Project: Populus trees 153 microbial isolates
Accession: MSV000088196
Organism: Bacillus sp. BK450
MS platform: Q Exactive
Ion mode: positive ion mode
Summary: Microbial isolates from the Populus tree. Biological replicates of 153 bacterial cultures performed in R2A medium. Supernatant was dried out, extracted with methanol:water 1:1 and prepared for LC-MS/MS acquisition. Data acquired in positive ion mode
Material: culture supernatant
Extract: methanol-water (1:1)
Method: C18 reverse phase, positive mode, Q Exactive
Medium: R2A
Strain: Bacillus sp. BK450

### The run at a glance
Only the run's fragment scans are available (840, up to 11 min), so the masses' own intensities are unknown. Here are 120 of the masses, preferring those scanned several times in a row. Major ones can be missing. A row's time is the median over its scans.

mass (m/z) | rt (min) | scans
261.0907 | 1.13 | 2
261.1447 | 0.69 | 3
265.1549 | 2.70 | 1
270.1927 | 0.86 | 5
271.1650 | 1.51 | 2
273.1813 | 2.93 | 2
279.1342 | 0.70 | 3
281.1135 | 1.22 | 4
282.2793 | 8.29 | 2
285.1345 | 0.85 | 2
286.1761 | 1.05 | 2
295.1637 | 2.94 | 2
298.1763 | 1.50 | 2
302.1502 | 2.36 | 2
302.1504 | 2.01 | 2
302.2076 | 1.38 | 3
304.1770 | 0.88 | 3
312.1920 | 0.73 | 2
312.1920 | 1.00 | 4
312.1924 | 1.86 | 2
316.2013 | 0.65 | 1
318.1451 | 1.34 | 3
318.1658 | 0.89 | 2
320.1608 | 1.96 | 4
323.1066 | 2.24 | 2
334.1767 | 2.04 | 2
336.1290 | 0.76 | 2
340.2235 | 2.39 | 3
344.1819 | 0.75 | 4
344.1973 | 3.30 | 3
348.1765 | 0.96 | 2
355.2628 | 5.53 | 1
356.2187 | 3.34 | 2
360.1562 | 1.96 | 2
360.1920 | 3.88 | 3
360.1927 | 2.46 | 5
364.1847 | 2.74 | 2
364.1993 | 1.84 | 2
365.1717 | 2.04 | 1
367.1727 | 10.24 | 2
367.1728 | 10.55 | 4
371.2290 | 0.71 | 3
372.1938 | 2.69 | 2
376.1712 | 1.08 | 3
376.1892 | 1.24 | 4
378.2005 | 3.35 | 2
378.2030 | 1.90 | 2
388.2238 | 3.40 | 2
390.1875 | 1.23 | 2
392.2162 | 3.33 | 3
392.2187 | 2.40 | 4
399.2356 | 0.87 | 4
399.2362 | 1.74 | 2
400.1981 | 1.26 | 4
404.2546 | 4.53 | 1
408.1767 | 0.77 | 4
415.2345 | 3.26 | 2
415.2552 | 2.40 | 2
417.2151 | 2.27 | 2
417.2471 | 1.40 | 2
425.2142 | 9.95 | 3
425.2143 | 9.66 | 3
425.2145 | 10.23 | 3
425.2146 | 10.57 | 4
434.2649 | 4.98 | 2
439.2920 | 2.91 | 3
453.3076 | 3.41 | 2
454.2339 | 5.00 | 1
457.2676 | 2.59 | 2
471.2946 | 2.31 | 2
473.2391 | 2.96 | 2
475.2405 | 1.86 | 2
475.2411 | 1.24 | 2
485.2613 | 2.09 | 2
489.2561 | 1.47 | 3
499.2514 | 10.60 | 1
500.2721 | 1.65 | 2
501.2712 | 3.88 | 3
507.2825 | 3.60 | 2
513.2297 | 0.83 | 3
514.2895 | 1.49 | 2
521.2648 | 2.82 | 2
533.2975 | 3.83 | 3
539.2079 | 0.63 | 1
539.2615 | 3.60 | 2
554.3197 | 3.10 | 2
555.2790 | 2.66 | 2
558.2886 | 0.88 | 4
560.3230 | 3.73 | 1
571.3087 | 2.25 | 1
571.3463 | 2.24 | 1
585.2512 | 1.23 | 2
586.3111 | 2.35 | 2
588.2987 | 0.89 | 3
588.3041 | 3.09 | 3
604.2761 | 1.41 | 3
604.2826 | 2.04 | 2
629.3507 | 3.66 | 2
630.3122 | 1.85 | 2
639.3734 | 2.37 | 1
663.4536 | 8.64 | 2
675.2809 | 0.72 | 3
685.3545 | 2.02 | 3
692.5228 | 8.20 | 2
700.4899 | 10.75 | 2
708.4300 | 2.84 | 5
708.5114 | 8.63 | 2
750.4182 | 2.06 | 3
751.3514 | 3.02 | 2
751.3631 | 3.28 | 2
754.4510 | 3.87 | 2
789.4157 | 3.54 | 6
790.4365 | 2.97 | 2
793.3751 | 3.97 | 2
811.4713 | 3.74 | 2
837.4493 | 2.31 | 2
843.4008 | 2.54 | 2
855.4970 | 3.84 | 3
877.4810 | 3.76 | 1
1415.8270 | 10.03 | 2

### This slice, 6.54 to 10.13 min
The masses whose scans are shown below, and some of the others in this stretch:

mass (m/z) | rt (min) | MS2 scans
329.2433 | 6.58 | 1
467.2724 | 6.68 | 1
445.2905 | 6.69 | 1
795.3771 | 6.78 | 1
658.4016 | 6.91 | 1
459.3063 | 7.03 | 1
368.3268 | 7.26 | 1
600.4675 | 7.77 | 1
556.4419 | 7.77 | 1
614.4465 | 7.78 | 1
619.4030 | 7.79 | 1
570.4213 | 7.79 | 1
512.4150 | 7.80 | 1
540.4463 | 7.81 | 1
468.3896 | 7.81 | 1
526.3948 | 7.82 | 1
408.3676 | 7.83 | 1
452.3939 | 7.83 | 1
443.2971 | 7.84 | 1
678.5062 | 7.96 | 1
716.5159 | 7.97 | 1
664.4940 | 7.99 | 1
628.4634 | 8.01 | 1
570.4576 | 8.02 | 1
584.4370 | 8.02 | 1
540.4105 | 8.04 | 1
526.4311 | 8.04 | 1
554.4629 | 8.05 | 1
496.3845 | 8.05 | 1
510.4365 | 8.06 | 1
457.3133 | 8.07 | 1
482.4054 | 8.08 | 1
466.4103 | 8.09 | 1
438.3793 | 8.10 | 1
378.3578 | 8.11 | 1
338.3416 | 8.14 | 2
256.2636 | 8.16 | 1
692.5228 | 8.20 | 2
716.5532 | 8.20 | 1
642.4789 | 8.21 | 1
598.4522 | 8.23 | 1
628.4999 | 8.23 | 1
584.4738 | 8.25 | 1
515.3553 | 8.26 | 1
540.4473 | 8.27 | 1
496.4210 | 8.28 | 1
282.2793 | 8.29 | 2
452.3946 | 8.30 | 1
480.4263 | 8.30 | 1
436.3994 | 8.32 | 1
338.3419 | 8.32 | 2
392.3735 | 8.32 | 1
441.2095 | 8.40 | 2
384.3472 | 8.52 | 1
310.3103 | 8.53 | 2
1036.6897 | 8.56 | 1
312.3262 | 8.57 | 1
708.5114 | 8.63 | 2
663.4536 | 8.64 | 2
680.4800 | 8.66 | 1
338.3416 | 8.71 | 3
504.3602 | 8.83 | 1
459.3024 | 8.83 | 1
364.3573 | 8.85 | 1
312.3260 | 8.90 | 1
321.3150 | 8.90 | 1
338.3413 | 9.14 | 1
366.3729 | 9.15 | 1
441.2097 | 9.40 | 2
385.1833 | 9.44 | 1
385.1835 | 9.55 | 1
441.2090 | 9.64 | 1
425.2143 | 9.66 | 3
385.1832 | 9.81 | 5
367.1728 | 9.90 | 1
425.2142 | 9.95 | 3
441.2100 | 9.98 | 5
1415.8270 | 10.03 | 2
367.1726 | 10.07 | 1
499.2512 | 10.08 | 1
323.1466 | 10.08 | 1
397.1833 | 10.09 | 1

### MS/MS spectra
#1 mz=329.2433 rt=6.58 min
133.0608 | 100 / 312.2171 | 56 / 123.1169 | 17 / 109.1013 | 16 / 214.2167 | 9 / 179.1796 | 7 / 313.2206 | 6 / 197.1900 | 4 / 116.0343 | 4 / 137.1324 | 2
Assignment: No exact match. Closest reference: Asn-C12:0, CCCCCCCCCCCC(=O)NC(CC(N)=O)C(=O)O ([M+H]+ 315.2278), shifted by +14.0157 (+CH2). That gives C17H32N2O4 ([M+H]+). Treat the relationship as a lead only.
Peak assignments:
- 109.1013: C8H13+
- 116.0343: C4H6NO3+
- 123.1169: C9H15+
- 133.0608: C4H9N2O3+
- 137.1324: C10H17+
- 179.1796: C13H23+
- 197.1900: C13H25O+
- 214.2167: C13H28NO+
- 312.2171: C17H30NO4+

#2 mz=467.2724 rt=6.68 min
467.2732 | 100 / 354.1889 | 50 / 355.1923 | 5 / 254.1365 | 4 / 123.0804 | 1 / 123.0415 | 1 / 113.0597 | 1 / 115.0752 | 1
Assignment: Likely formula C22H40N2O7 ([M+Na]+, ion C22H40N2NaO7+). Class: Peptidomimetics. Another ion of the same compound would help confirm this.
Peak assignments:
- 254.1365: C11H21NNaO4+
- 354.1889: C16H29NNaO6+
- 467.2732: C22H40N2NaO7+ (precursor)

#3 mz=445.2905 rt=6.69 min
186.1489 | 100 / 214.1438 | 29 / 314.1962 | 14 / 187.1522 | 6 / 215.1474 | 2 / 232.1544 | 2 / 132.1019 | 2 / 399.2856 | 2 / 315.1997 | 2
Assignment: Appears at about the same time as scan 2, and the two masses fit one molecule, C22H40N2O7, as [M+Na]+ there and [M+H]+ here. That would make the ion C22H41N2O7+.
Ranked candidates for C22H40N2O7 [M+H]+:
- Subenniatin A, CC(C)C(O)C(=O)N(C)C(C(=O)OC(C(=O)N(C)C(C(=O)O)C(C)C)C(C)C)C(C)C, p=0.06
- CC(C)CC(O)C(=O)NC(C(=O)OC(C(=O)NC(CC(C)C)C(=O)O)C(C)C)C(C)C, p=0.05
- not listed, p=0.89
Peak assignments:
- 186.1489: C10H20NO2+
- 214.1438: C11H20NO3+
- 314.1962: C16H28NO5+

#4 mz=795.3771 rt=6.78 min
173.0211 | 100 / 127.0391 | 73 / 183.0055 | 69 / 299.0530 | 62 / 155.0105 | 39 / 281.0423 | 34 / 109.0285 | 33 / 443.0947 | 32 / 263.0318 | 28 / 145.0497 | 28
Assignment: Ion formula probably C33H64O19P+.
Peak assignments:
- 109.0285: C6H5O2+
- 127.0391: C6H7O3+
- 145.0497: C6H9O4+
- 155.0105: C3H8O5P+
- 173.0211: C3H10O6P+
- 183.0055: C4H8O6P+
- 263.0318: C9H12O7P+
- 281.0423: C9H14O8P+
- 299.0530: C9H16O9P+

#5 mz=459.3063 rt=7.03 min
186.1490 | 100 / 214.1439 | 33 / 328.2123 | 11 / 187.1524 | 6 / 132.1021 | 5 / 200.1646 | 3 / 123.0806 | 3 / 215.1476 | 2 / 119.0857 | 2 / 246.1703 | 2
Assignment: Likely formula C23H42N2O7 ([M+H]+, ion C23H43N2O7+).
Ranked candidates for C23H42N2O7 [M+H]+:
- Subenniatin B, CCC(C)C(C(=O)OC(C(=O)N(C)C(C(=O)O)C(C)C)C(C)C)N(C)C(=O)C(O)C(C)C, p=0.15
- CCC(C)C(OC(=O)C(NC(=O)C(C)O)C(C)C)C(=O)NC(C(=O)OC(C)(C)C)C(C)C, p=0.03
- not listed, p=0.82
Peak assignments:
- 132.1021: C6H14NO2+
- 186.1490: C10H20NO2+
- 214.1439: C11H20NO3+
- 328.2123: C17H30NO5+

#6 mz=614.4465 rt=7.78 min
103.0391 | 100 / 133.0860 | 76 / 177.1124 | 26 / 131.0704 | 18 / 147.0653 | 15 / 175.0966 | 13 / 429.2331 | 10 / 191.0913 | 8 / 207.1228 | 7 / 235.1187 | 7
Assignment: Likely formula C30H60O11 ([M+NH4]+, ion C30H64NO11+). Class: Carboxylic acids and derivatives.
Ranked candidates for C30H60O11 [M+NH4]+:
- CCCCCCCCCCCCOCCOCCOCCOCCOCCOCCOCCOCCOCC(=O)O, p=0.23
- CCCCCCCCOCCOCCOCCOCCOCCOCCOCCOCCOCC(=O)OC(C)(C)C, p=0.19
- not listed, p=0.58
Peak assignments:
- 103.0391: C4H7O3+
- 131.0704: C6H11O3+
- 133.0860: C6H13O3+
- 147.0653: C6H11O4+
- 175.0966: C8H15O4+
- 177.1124: C8H17O4+
- 191.0913: C8H15O5+
- 207.1228: C9H19O5+
- 235.1187: C10H19O6+
- 429.2331: C18H37O11+

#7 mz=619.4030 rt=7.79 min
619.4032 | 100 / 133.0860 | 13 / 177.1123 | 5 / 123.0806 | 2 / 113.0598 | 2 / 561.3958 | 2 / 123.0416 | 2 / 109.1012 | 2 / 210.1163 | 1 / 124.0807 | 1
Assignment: Comes out with scan 6, and together they fit one molecule, C30H60O11, as [M+NH4]+ there and [M+Na]+ here. That would make the ion C30H60NaO11+.
Peak assignments:
- 109.1012: C8H13+
- 113.0598: C6H9O2+
- 123.0416: C5H8NaO2+
- 123.0806: C8H11O+
- 133.0860: C6H13O3+
- 177.1123: C8H17O4+
- 561.3958: C28H58NaO9+
- 619.4032: C30H60NaO11+ (precursor)

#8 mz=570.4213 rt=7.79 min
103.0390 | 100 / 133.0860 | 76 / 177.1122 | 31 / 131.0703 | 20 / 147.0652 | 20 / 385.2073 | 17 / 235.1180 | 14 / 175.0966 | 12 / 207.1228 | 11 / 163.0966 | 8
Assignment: Likely formula C28H56O10 ([M+NH4]+, ion C28H60NO10+).
Ranked candidates for C28H56O10 [M+NH4]+:
- CCCCCCCCOCCOCCOCCOCCOCCOCCOCCOCC(=O)OC(C)(C)C, p=0.06
- CCCCCCCCCCCCOCCOCCOCCOCCOCCOCCOCCOCC(=O)O, p=0.06
- CCCCCCCCCCCCOC(=O)COCCOCCOCCOCCOCCOCCOCCO (in silico), p=0.03
- not listed, p=0.85
Peak assignments:
- 103.0390: C4H7O3+
- 131.0703: C6H11O3+
- 133.0860: C6H13O3+
- 147.0652: C6H11O4+
- 163.0966: C7H15O4+
- 175.0966: C8H15O4+
- 177.1122: C8H17O4+
- 207.1228: C9H19O5+
- 235.1180: C10H19O6+
- 385.2073: C16H33O10+

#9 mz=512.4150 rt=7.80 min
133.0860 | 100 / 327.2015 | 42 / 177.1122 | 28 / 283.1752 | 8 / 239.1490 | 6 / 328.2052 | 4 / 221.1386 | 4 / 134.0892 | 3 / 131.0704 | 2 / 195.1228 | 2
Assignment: Likely formula C26H54O8 ([M+NH4]+, ion C26H58NO8+). Class: Organooxygen compounds.
Ranked candidates for C26H54O8 [M+NH4]+:
- Dodecylheptaglycol, CCCCCCCCCCCCOCCOCCOCCOCCOCCOCCOCCO, p=0.38
- CCCCCCCCCCC(C)OCCOCCOCCOCCOCCOCCOCCO (in silico), p=0.04
- CCCCCCCC(CCCC)OCCOCCOCCOCCOCCOCCOCCO, p=0.04
- not listed, p=0.54
Peak assignments:
- 133.0860: C6H13O3+
- 177.1122: C8H17O4+
- 239.1490: C10H23O6+
- 283.1752: C12H27O7+
- 327.2015: C14H31O8+

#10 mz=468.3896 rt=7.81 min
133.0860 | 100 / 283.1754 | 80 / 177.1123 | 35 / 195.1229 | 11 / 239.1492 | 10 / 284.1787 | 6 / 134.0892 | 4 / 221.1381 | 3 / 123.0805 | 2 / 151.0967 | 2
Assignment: Likely formula C24H50O7 ([M+NH4]+, ion C24H54NO7+). Class: Organooxygen compounds.
Peak assignments:
- 195.1229: C8H19O5+
- 239.1492: C10H23O6+
- 283.1754: C12H27O7+

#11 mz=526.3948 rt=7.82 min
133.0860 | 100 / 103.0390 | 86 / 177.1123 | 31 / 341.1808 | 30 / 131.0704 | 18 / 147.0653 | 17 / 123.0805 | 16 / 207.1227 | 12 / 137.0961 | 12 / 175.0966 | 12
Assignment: Likely formula C26H52O9 ([M+NH4]+, ion C26H56NO9+). Class: Carboxylic acids and derivatives.
Peak assignments:
- 103.0390: C4H7O3+
- 123.0805: C8H11O+
- 131.0704: C6H11O3+
- 133.0860: C6H13O3+
- 137.0961: C9H13O+
- 147.0653: C6H11O4+
- 175.0966: C8H15O4+
- 177.1123: C8H17O4+
- 207.1227: C9H19O5+
- 341.1808: C14H29O9+

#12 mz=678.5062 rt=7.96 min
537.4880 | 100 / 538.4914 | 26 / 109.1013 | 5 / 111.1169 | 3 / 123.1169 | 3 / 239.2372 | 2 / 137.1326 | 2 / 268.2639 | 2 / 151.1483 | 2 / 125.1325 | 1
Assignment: Level 3: PE 31:0 | C36H72NO8P | [M+H]+.
Peak assignments:
- 109.1013: C8H13+
- 537.4880: C34H65O4+

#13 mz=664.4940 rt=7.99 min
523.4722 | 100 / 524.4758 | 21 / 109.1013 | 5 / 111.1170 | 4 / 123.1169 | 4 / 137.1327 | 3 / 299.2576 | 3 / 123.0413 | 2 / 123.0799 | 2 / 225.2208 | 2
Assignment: PE 30:0, C35H70NO8P, [M+H]+; phosphatidylethanolamine by its class-specific fragments. Sum composition; the individual chains are not resolved.
Peak assignments:
- 109.1013: C8H13+
- 523.4722: C33H63O4+

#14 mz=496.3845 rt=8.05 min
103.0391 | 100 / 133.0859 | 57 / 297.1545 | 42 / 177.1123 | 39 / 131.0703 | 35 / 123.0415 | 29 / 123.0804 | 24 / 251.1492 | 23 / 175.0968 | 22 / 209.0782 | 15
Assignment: Likely formula C25H50O8 ([M+NH4]+, ion C25H54NO8+).
Peak assignments:
- 103.0391: C4H7O3+
- 123.0804: C8H11O+
- 131.0703: C6H11O3+
- 133.0859: C6H13O3+
- 175.0968: C8H15O4+
- 177.1123: C8H17O4+
- 251.1492: C11H23O6+
- 297.1545: C12H25O8+

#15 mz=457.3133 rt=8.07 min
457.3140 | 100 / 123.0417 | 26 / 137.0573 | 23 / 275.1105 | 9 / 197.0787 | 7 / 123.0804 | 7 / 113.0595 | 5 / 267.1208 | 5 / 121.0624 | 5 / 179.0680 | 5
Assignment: Likely formula C23H46O7 ([M+Na]+, ion C23H46NaO7+).
Ranked candidates for C23H46O7 [M+Na]+:
- CCCCCCCCCCCCCOCCOCCOCCOCCOCC(=O)O, p=0.13
- not listed, p=0.87
Peak assignments:
- 113.0595: C6H9O2+
- 121.0624: C6H10NaO+
- 123.0417: C5H8NaO2+
- 123.0804: C8H11O+
- 137.0573: C6H10NaO2+
- 197.0787: C8H14NaO4+
- 275.1105: C10H20NaO7+
- 457.3140: C23H46NaO7+ (precursor)

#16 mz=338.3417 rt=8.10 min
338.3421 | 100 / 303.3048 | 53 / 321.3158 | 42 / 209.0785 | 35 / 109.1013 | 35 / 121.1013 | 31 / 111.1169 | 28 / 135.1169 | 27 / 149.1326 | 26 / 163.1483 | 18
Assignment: Tentatively the lipid FA 22:1 amide (C22H43NO, [M+H]+).
Peak assignments:
- 109.1013: C8H13+
- 111.1169: C8H15+
- 121.1013: C9H13+
- 135.1169: C10H15+
- 149.1326: C11H17+
- 163.1483: C12H19+
- 303.3048: C22H39+
- 321.3158: C22H41O+
- 338.3421: C22H44NO+ (precursor)

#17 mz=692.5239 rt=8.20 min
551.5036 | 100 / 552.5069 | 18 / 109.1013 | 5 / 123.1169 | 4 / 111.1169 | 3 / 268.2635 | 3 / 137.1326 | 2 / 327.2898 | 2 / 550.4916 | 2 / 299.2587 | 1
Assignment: PE 32:0, C37H74NO8P, [M+H]+; phosphatidylethanolamine by its class-specific fragments. Only the total of carbons and double bonds is known.
Peak assignments:
- 109.1013: C8H13+
- 551.5036: C35H67O4+

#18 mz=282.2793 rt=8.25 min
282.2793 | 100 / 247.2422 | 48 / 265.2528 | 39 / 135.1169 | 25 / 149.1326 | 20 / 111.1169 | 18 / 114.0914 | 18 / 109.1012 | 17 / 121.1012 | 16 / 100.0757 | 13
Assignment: Tentatively the lipid FA 18:1 amide (C18H35NO, [M+H]+).
Peak assignments:
- 100.0757: C5H10NO+
- 109.1012: C8H13+
- 111.1169: C8H15+
- 114.0914: C6H12NO+
- 121.1012: C9H13+
- 135.1169: C10H15+
- 149.1326: C11H17+
- 247.2422: C18H31+
- 265.2528: C18H33O+
- 282.2793: C18H36NO+ (precursor)

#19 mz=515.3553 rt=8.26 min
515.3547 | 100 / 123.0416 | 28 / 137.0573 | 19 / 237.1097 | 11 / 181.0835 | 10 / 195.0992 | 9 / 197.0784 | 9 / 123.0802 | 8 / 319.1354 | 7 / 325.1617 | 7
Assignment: Likely formula C26H52O8 ([M+Na]+, ion C26H52NaO8+). Another ion of the same compound would help confirm this.
Peak assignments:
- 123.0416: C5H8NaO2+
- 123.0802: C8H11O+
- 137.0573: C6H10NaO2+
- 181.0835: C8H14NaO3+
- 195.0992: C9H16NaO3+
- 197.0784: C8H14NaO4+
- 319.1354: C12H24NaO8+
- 515.3547: C26H52NaO8+ (precursor)

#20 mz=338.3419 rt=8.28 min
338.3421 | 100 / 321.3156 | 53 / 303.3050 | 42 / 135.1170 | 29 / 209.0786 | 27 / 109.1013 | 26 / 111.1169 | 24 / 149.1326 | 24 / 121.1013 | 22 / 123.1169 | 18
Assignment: Tentative: FA 22:1 amide (C22H43NO, [M+H]+). Class: fatty acid amide.
Peak assignments:
- 109.1013: C8H13+
- 111.1169: C8H15+
- 121.1013: C9H13+
- 123.1169: C9H15+
- 135.1170: C10H15+
- 149.1326: C11H17+
- 303.3050: C22H39+
- 321.3156: C22H41O+
- 338.3421: C22H44NO+ (precursor)

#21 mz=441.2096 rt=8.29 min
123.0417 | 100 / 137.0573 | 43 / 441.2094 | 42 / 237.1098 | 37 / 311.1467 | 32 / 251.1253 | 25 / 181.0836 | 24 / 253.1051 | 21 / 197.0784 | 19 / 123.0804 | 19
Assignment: Likely formula C20H34O9 ([M+Na]+, ion C20H34NaO9+).
Peak assignments:
- 123.0417: C5H8NaO2+
- 123.0804: C8H11O+
- 137.0573: C6H10NaO2+
- 181.0836: C8H14NaO3+
- 197.0784: C8H14NaO4+
- 237.1098: C11H18NaO4+
- 251.1253: C12H20NaO4+
- 253.1051: C11H18NaO5+
- 311.1467: C14H24NaO6+
- 441.2094: C20H34NaO9+ (precursor)

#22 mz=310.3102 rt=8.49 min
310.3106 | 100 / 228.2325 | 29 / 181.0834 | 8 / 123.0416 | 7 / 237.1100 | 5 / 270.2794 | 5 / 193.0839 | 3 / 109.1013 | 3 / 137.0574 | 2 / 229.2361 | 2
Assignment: Ion formula probably C20H40NO+.
Peak assignments:
- 109.1013: C8H13+
- 228.2325: C14H30NO+
- 270.2794: C17H36NO+
- 310.3106: C20H40NO+ (precursor)

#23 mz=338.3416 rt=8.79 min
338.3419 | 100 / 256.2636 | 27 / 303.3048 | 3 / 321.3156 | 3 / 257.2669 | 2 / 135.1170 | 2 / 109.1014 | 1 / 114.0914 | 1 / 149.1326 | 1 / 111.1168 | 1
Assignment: Likely formula C22H43NO ([M+H]+, ion C22H44NO+). Class: Fatty Acyls.
Peak assignments:
- 109.1014: C8H13+
- 111.1168: C8H15+
- 114.0914: C6H12NO+
- 135.1170: C10H15+
- 149.1326: C11H17+
- 256.2636: C16H34NO+
- 303.3048: C22H39+
- 321.3156: C22H41O+
- 338.3419: C22H44NO+ (precursor)

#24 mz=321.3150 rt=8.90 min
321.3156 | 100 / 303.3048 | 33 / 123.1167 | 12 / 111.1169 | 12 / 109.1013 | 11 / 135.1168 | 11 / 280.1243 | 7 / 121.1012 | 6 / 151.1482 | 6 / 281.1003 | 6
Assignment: The ion is C22H41O+. Class: Fatty Acyls.
Peak assignments:
- 109.1013: C8H13+
- 111.1169: C8H15+
- 121.1012: C9H13+
- 123.1167: C9H15+
- 135.1168: C10H15+
- 151.1482: C11H19+
- 303.3048: C22H39+
- 321.3156: C22H41O+ (precursor)

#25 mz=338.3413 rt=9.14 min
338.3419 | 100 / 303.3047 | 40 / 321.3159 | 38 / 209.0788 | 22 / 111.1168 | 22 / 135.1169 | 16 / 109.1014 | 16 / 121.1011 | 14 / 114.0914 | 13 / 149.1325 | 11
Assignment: Tentatively the lipid FA 22:1 amide (C22H43NO, [M+H]+).
Peak assignments:
- 109.1014: C8H13+
- 111.1168: C8H15+
- 114.0914: C6H12NO+
- 121.1011: C9H13+
- 135.1169: C10H15+
- 149.1325: C11H17+
- 303.3047: C22H39+
- 321.3159: C22H41O+
- 338.3419: C22H44NO+ (precursor)

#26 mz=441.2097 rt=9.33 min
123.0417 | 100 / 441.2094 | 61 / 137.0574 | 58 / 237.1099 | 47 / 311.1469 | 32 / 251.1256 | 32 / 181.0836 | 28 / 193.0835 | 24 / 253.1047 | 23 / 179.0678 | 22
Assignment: Likely formula C20H34O9 ([M+Na]+, ion C20H34NaO9+).
Peak assignments:
- 123.0417: C5H8NaO2+
- 137.0574: C6H10NaO2+
- 179.0678: C8H12NaO3+
- 181.0836: C8H14NaO3+
- 193.0835: C9H14NaO3+
- 237.1099: C11H18NaO4+
- 251.1256: C12H20NaO4+
- 253.1047: C11H18NaO5+
- 311.1469: C14H24NaO6+
- 441.2094: C20H34NaO9+ (precursor)

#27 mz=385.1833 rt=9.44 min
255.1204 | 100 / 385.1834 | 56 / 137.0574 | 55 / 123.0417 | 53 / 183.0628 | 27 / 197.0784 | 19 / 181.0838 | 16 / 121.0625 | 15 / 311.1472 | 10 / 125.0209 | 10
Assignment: Ion formula probably C17H30NaO8+.
Peak assignments:
- 121.0625: C6H10NaO+
- 123.0417: C5H8NaO2+
- 125.0209: C4H6NaO3+
- 137.0574: C6H10NaO2+
- 181.0838: C8H14NaO3+
- 183.0628: C7H12NaO4+
- 197.0784: C8H14NaO4+
- 255.1204: C11H20NaO5+
- 311.1472: C14H24NaO6+
- 385.1834: C17H30NaO8+ (precursor)

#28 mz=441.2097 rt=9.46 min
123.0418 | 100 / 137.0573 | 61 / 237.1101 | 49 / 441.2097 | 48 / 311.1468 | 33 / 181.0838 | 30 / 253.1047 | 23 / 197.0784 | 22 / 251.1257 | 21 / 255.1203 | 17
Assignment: Likely formula C20H34O9 ([M+Na]+, ion C20H34NaO9+).
Peak assignments:
- 123.0418: C5H8NaO2+
- 137.0573: C6H10NaO2+
- 181.0838: C8H14NaO3+
- 197.0784: C8H14NaO4+
- 237.1101: C11H18NaO4+
- 251.1257: C12H20NaO4+
- 253.1047: C11H18NaO5+
- 255.1203: C11H20NaO5+
- 311.1468: C14H24NaO6+
- 441.2097: C20H34NaO9+ (precursor)

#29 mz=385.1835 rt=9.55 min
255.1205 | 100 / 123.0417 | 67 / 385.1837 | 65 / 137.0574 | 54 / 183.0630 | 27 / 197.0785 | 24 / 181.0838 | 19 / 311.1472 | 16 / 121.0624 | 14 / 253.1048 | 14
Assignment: Ion formula probably C17H30NaO8+.
Peak assignments:
- 121.0624: C6H10NaO+
- 123.0417: C5H8NaO2+
- 137.0574: C6H10NaO2+
- 181.0838: C8H14NaO3+
- 183.0630: C7H12NaO4+
- 197.0785: C8H14NaO4+
- 253.1048: C11H18NaO5+
- 255.1205: C11H20NaO5+
- 311.1472: C14H24NaO6+
- 385.1837: C17H30NaO8+ (precursor)

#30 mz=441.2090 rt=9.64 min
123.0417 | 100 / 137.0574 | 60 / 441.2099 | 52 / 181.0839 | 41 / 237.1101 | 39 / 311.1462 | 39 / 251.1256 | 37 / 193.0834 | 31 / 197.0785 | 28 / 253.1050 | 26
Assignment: Likely formula C20H34O9 ([M+Na]+, ion C20H34NaO9+).
Peak assignments:
- 123.0417: C5H8NaO2+
- 137.0574: C6H10NaO2+
- 181.0839: C8H14NaO3+
- 193.0834: C9H14NaO3+
- 197.0785: C8H14NaO4+
- 237.1101: C11H18NaO4+
- 251.1256: C12H20NaO4+
- 253.1050: C11H18NaO5+
- 311.1462: C14H24NaO6+
- 441.2099: C20H34NaO9+ (precursor)

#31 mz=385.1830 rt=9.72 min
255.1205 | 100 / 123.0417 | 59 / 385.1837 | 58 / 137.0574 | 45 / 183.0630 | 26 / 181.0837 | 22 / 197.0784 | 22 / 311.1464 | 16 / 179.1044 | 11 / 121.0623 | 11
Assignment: Ion formula probably C17H30NaO8+.
Peak assignments:
- 121.0623: C6H10NaO+
- 123.0417: C5H8NaO2+
- 137.0574: C6H10NaO2+
- 179.1044: C9H16NaO2+
- 181.0837: C8H14NaO3+
- 183.0630: C7H12NaO4+
- 197.0784: C8H14NaO4+
- 255.1205: C11H20NaO5+
- 311.1464: C14H24NaO6+
- 385.1837: C17H30NaO8+ (precursor)

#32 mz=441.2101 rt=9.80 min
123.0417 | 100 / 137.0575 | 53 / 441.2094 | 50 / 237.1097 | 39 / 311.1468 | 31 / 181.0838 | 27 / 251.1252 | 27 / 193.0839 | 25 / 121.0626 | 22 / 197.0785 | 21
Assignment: Likely formula C20H34O9 ([M+Na]+, ion C20H34NaO9+).
Peak assignments:
- 121.0626: C6H10NaO+
- 123.0417: C5H8NaO2+
- 137.0575: C6H10NaO2+
- 181.0838: C8H14NaO3+
- 193.0839: C9H14NaO3+
- 197.0785: C8H14NaO4+
- 237.1097: C11H18NaO4+
- 251.1252: C12H20NaO4+
- 311.1468: C14H24NaO6+
- 441.2094: C20H34NaO9+ (precursor)

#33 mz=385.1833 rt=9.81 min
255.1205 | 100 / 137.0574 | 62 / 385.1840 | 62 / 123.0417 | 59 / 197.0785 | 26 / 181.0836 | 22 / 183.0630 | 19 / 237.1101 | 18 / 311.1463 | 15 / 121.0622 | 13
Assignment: Ion formula probably C17H30NaO8+.
Peak assignments:
- 121.0622: C6H10NaO+
- 123.0417: C5H8NaO2+
- 137.0574: C6H10NaO2+
- 181.0836: C8H14NaO3+
- 183.0630: C7H12NaO4+
- 197.0785: C8H14NaO4+
- 237.1101: C11H18NaO4+
- 255.1205: C11H20NaO5+
- 311.1463: C14H24NaO6+
- 385.1840: C17H30NaO8+ (precursor)

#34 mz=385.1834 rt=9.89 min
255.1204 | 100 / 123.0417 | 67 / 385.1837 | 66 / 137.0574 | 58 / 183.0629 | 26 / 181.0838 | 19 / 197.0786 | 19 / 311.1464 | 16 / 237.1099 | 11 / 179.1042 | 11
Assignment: Ion formula probably C17H30NaO8+.
Peak assignments:
- 123.0417: C5H8NaO2+
- 137.0574: C6H10NaO2+
- 179.1042: C9H16NaO2+
- 181.0838: C8H14NaO3+
- 183.0629: C7H12NaO4+
- 197.0786: C8H14NaO4+
- 237.1099: C11H18NaO4+
- 255.1204: C11H20NaO5+
- 311.1464: C14H24NaO6+
- 385.1837: C17H30NaO8+ (precursor)

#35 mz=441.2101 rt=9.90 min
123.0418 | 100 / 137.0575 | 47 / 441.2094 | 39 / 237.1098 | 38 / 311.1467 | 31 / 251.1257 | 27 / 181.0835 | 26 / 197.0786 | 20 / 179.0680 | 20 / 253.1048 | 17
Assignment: Likely formula C20H34O9 ([M+Na]+, ion C20H34NaO9+).
Peak assignments:
- 123.0418: C5H8NaO2+
- 137.0575: C6H10NaO2+
- 179.0680: C8H12NaO3+
- 181.0835: C8H14NaO3+
- 197.0786: C8H14NaO4+
- 237.1098: C11H18NaO4+
- 251.1257: C12H20NaO4+
- 253.1048: C11H18NaO5+
- 311.1467: C14H24NaO6+
- 441.2094: C20H34NaO9+ (precursor)

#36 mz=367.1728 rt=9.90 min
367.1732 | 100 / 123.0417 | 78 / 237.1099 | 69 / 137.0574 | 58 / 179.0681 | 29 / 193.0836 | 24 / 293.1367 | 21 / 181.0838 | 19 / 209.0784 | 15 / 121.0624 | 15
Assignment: Likely formula C17H28O7 ([M+Na]+, ion C17H28NaO7+).
Peak assignments:
- 121.0624: C6H10NaO+
- 123.0417: C5H8NaO2+
- 137.0574: C6H10NaO2+
- 179.0681: C8H12NaO3+
- 181.0838: C8H14NaO3+
- 193.0836: C9H14NaO3+
- 209.0784: C9H14NaO4+
- 237.1099: C11H18NaO4+
- 293.1367: C14H22NaO5+
- 367.1732: C17H28NaO7+ (precursor)

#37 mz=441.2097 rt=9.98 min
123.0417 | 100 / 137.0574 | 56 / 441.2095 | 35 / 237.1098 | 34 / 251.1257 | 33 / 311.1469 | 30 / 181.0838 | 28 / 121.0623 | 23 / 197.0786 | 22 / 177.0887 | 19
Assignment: Likely formula C20H34O9 ([M+Na]+, ion C20H34NaO9+).
Peak assignments:
- 121.0623: C6H10NaO+
- 123.0417: C5H8NaO2+
- 137.0574: C6H10NaO2+
- 177.0887: C9H14NaO2+
- 181.0838: C8H14NaO3+
- 197.0786: C8H14NaO4+
- 237.1098: C11H18NaO4+
- 251.1257: C12H20NaO4+
- 311.1469: C14H24NaO6+
- 441.2095: C20H34NaO9+ (precursor)

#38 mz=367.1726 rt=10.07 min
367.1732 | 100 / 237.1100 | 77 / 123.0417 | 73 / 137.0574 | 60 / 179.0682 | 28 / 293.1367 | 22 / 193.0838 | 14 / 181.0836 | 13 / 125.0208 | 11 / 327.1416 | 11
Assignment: Likely formula C17H28O7 ([M+Na]+, ion C17H28NaO7+).
Peak assignments:
- 123.0417: C5H8NaO2+
- 125.0208: C4H6NaO3+
- 137.0574: C6H10NaO2+
- 179.0682: C8H12NaO3+
- 181.0836: C8H14NaO3+
- 193.0838: C9H14NaO3+
- 237.1100: C11H18NaO4+
- 293.1367: C14H22NaO5+
- 327.1416: C14H24NaO7+
- 367.1732: C17H28NaO7+ (precursor)

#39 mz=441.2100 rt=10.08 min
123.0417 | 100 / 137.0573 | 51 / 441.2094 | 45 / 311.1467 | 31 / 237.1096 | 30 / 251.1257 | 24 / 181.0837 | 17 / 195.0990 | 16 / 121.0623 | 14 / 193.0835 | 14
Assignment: Likely formula C20H34O9 ([M+Na]+, ion C20H34NaO9+).
Peak assignments:
- 121.0623: C6H10NaO+
- 123.0417: C5H8NaO2+
- 137.0573: C6H10NaO2+
- 181.0837: C8H14NaO3+
- 193.0835: C9H14NaO3+
- 195.0990: C9H16NaO3+
- 237.1096: C11H18NaO4+
- 251.1257: C12H20NaO4+
- 311.1467: C14H24NaO6+
- 441.2094: C20H34NaO9+ (precursor)

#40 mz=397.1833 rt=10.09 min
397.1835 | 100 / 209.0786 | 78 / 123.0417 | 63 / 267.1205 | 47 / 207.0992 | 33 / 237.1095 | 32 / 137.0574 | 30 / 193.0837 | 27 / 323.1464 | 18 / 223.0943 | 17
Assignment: Likely formula C18H30O8 ([M+Na]+, ion C18H30NaO8+).
Peak assignments:
- 123.0417: C5H8NaO2+
- 137.0574: C6H10NaO2+
- 193.0837: C9H14NaO3+
- 207.0992: C10H16NaO3+
- 209.0786: C9H14NaO4+
- 223.0943: C10H16NaO4+
- 237.1095: C11H18NaO4+
- 267.1205: C12H20NaO5+
- 323.1464: C15H24NaO6+
- 397.1835: C18H30NaO8+ (precursor)

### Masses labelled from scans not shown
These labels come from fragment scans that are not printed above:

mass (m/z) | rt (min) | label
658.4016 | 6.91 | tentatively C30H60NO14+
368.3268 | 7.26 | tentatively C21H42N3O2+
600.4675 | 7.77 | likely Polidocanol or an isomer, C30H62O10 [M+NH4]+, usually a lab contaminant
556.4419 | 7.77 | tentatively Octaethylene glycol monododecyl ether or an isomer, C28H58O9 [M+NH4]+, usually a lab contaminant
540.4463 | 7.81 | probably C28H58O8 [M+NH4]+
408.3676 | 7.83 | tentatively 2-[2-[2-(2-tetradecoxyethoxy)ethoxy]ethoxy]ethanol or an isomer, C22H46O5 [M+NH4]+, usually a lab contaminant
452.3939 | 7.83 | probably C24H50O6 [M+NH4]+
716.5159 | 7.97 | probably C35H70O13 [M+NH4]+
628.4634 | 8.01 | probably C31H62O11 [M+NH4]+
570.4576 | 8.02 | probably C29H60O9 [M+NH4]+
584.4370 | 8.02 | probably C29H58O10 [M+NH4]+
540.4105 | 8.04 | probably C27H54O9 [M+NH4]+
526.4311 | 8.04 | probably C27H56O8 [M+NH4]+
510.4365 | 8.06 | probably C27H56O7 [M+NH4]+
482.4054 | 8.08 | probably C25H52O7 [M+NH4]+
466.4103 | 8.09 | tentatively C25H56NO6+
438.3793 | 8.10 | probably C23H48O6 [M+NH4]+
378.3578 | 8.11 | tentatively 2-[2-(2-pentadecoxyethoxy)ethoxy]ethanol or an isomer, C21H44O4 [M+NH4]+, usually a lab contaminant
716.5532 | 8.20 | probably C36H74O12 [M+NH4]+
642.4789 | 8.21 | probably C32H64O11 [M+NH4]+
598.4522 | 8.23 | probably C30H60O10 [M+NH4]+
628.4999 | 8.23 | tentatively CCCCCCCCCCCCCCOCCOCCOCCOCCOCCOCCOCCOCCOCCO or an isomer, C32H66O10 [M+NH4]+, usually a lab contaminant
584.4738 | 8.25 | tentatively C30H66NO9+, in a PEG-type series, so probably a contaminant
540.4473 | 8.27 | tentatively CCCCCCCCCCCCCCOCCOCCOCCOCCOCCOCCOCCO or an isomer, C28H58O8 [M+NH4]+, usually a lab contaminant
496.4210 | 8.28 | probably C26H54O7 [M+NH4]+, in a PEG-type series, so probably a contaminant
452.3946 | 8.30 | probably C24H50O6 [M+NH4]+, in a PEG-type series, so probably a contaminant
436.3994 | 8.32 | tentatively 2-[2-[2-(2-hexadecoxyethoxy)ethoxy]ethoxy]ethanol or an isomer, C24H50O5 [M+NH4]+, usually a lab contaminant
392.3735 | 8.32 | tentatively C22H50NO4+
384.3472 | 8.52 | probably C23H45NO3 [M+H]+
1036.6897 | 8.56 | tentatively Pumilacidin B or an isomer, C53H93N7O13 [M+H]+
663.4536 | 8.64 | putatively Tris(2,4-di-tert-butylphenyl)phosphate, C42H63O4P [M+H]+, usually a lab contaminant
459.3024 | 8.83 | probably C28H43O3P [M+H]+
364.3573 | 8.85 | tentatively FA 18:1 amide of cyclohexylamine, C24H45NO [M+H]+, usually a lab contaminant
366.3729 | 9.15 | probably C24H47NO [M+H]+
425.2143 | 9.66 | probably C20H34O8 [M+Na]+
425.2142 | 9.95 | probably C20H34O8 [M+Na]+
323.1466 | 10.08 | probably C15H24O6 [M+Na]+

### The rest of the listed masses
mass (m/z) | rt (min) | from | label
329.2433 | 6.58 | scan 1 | probably C17H32N2O4 [M+H]+
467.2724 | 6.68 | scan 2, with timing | probably [M+Na]+ of the molecule that gives 445.2905 (C22H40N2O7)
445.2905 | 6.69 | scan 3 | probably C22H40N2O7 [M+H]+
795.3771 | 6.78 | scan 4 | tentatively C33H64O19P+
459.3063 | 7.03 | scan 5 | probably C23H42N2O7 [M+H]+
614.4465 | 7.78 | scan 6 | probably C30H60O11 [M+NH4]+
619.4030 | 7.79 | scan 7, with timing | probably [M+Na]+ of the molecule that gives 614.4465 (C30H60O11)
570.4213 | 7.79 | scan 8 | probably C28H56O10 [M+NH4]+
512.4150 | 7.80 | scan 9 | probably C26H54O8 [M+NH4]+
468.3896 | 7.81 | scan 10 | probably C24H50O7 [M+NH4]+
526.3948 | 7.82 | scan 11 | probably C26H52O9 [M+NH4]+
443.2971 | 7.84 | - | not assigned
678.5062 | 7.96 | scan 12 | PE 31:0, C36H72NO8P [M+H]+
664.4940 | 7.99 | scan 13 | PE 30:0, C35H70NO8P [M+H]+
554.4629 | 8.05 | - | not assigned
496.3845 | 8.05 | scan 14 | probably C25H50O8 [M+NH4]+
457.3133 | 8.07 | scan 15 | probably C23H46O7 [M+Na]+
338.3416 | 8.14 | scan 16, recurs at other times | tentatively FA 22:1 amide, C22H43NO [M+H]+, usually a lab contaminant (perhaps background, or a peak's tail)
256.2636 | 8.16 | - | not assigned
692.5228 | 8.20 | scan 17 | PE 32:0, C37H74NO8P [M+H]+
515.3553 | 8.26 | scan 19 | probably C26H52O8 [M+Na]+
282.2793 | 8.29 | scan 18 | tentatively FA 18:1 amide, C18H35NO [M+H]+, usually a lab contaminant
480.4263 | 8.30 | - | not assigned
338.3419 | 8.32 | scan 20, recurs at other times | tentatively FA 22:1 amide or an isomer, C22H43NO [M+H]+, usually a lab contaminant (perhaps background, or a peak's tail)
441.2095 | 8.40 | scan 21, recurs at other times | probably C20H34O9 [M+Na]+ (perhaps background, or a peak's tail)
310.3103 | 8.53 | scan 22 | tentatively C20H40NO+
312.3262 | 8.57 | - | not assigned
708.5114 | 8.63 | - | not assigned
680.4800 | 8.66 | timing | probably [M+NH4]+ of the molecule that gives 663.4536 (putatively Tris(2,4-di-tert-butylphenyl)phosphate), usually a lab contaminant
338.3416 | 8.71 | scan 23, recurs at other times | probably C22H43NO [M+H]+ (perhaps background, or a peak's tail)
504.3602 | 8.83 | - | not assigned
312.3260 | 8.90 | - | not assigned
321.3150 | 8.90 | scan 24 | C22H41O+
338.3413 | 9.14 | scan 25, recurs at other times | tentatively FA 22:1 amide, C22H43NO [M+H]+, usually a lab contaminant (perhaps background, or a peak's tail)
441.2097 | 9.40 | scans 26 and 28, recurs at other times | probably C20H34O9 [M+Na]+ (perhaps background, or a peak's tail)
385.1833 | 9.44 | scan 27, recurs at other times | tentatively C17H30NaO8+ (perhaps background, or a peak's tail)
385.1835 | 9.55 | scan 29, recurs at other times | tentatively C17H30NaO8+ (perhaps background, or a peak's tail)
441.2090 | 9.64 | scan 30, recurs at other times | probably C20H34O9 [M+Na]+ (perhaps background, or a peak's tail)
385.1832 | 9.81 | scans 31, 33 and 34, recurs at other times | tentatively C17H30NaO8+ (perhaps background, or a peak's tail)
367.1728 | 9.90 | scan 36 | probably C17H28O7 [M+Na]+
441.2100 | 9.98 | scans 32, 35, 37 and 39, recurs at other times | probably C20H34O9 [M+Na]+ (perhaps background, or a peak's tail)
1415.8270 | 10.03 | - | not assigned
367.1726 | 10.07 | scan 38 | probably C17H28O7 [M+Na]+
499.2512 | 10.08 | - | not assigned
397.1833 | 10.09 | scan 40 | probably C18H30O8 [M+Na]+

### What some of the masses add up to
- At 6.69 min, 2 masses probably come from one molecule, C22H40N2O7: 445.2905 [M+H]+ and 467.2724 [M+Na]+.
- At 7.78 min, 2 masses probably come from one molecule, C30H60O11: 614.4465 [M+NH4]+ and 619.4030 [M+Na]+.
- At 8.64 min, 2 masses probably come from one molecule, putatively Tris(2,4-di-tert-butylphenyl)phosphate (C42H63O4P), usually a lab contaminant: 663.4536 [M+H]+ and 680.4800 [M+NH4]+.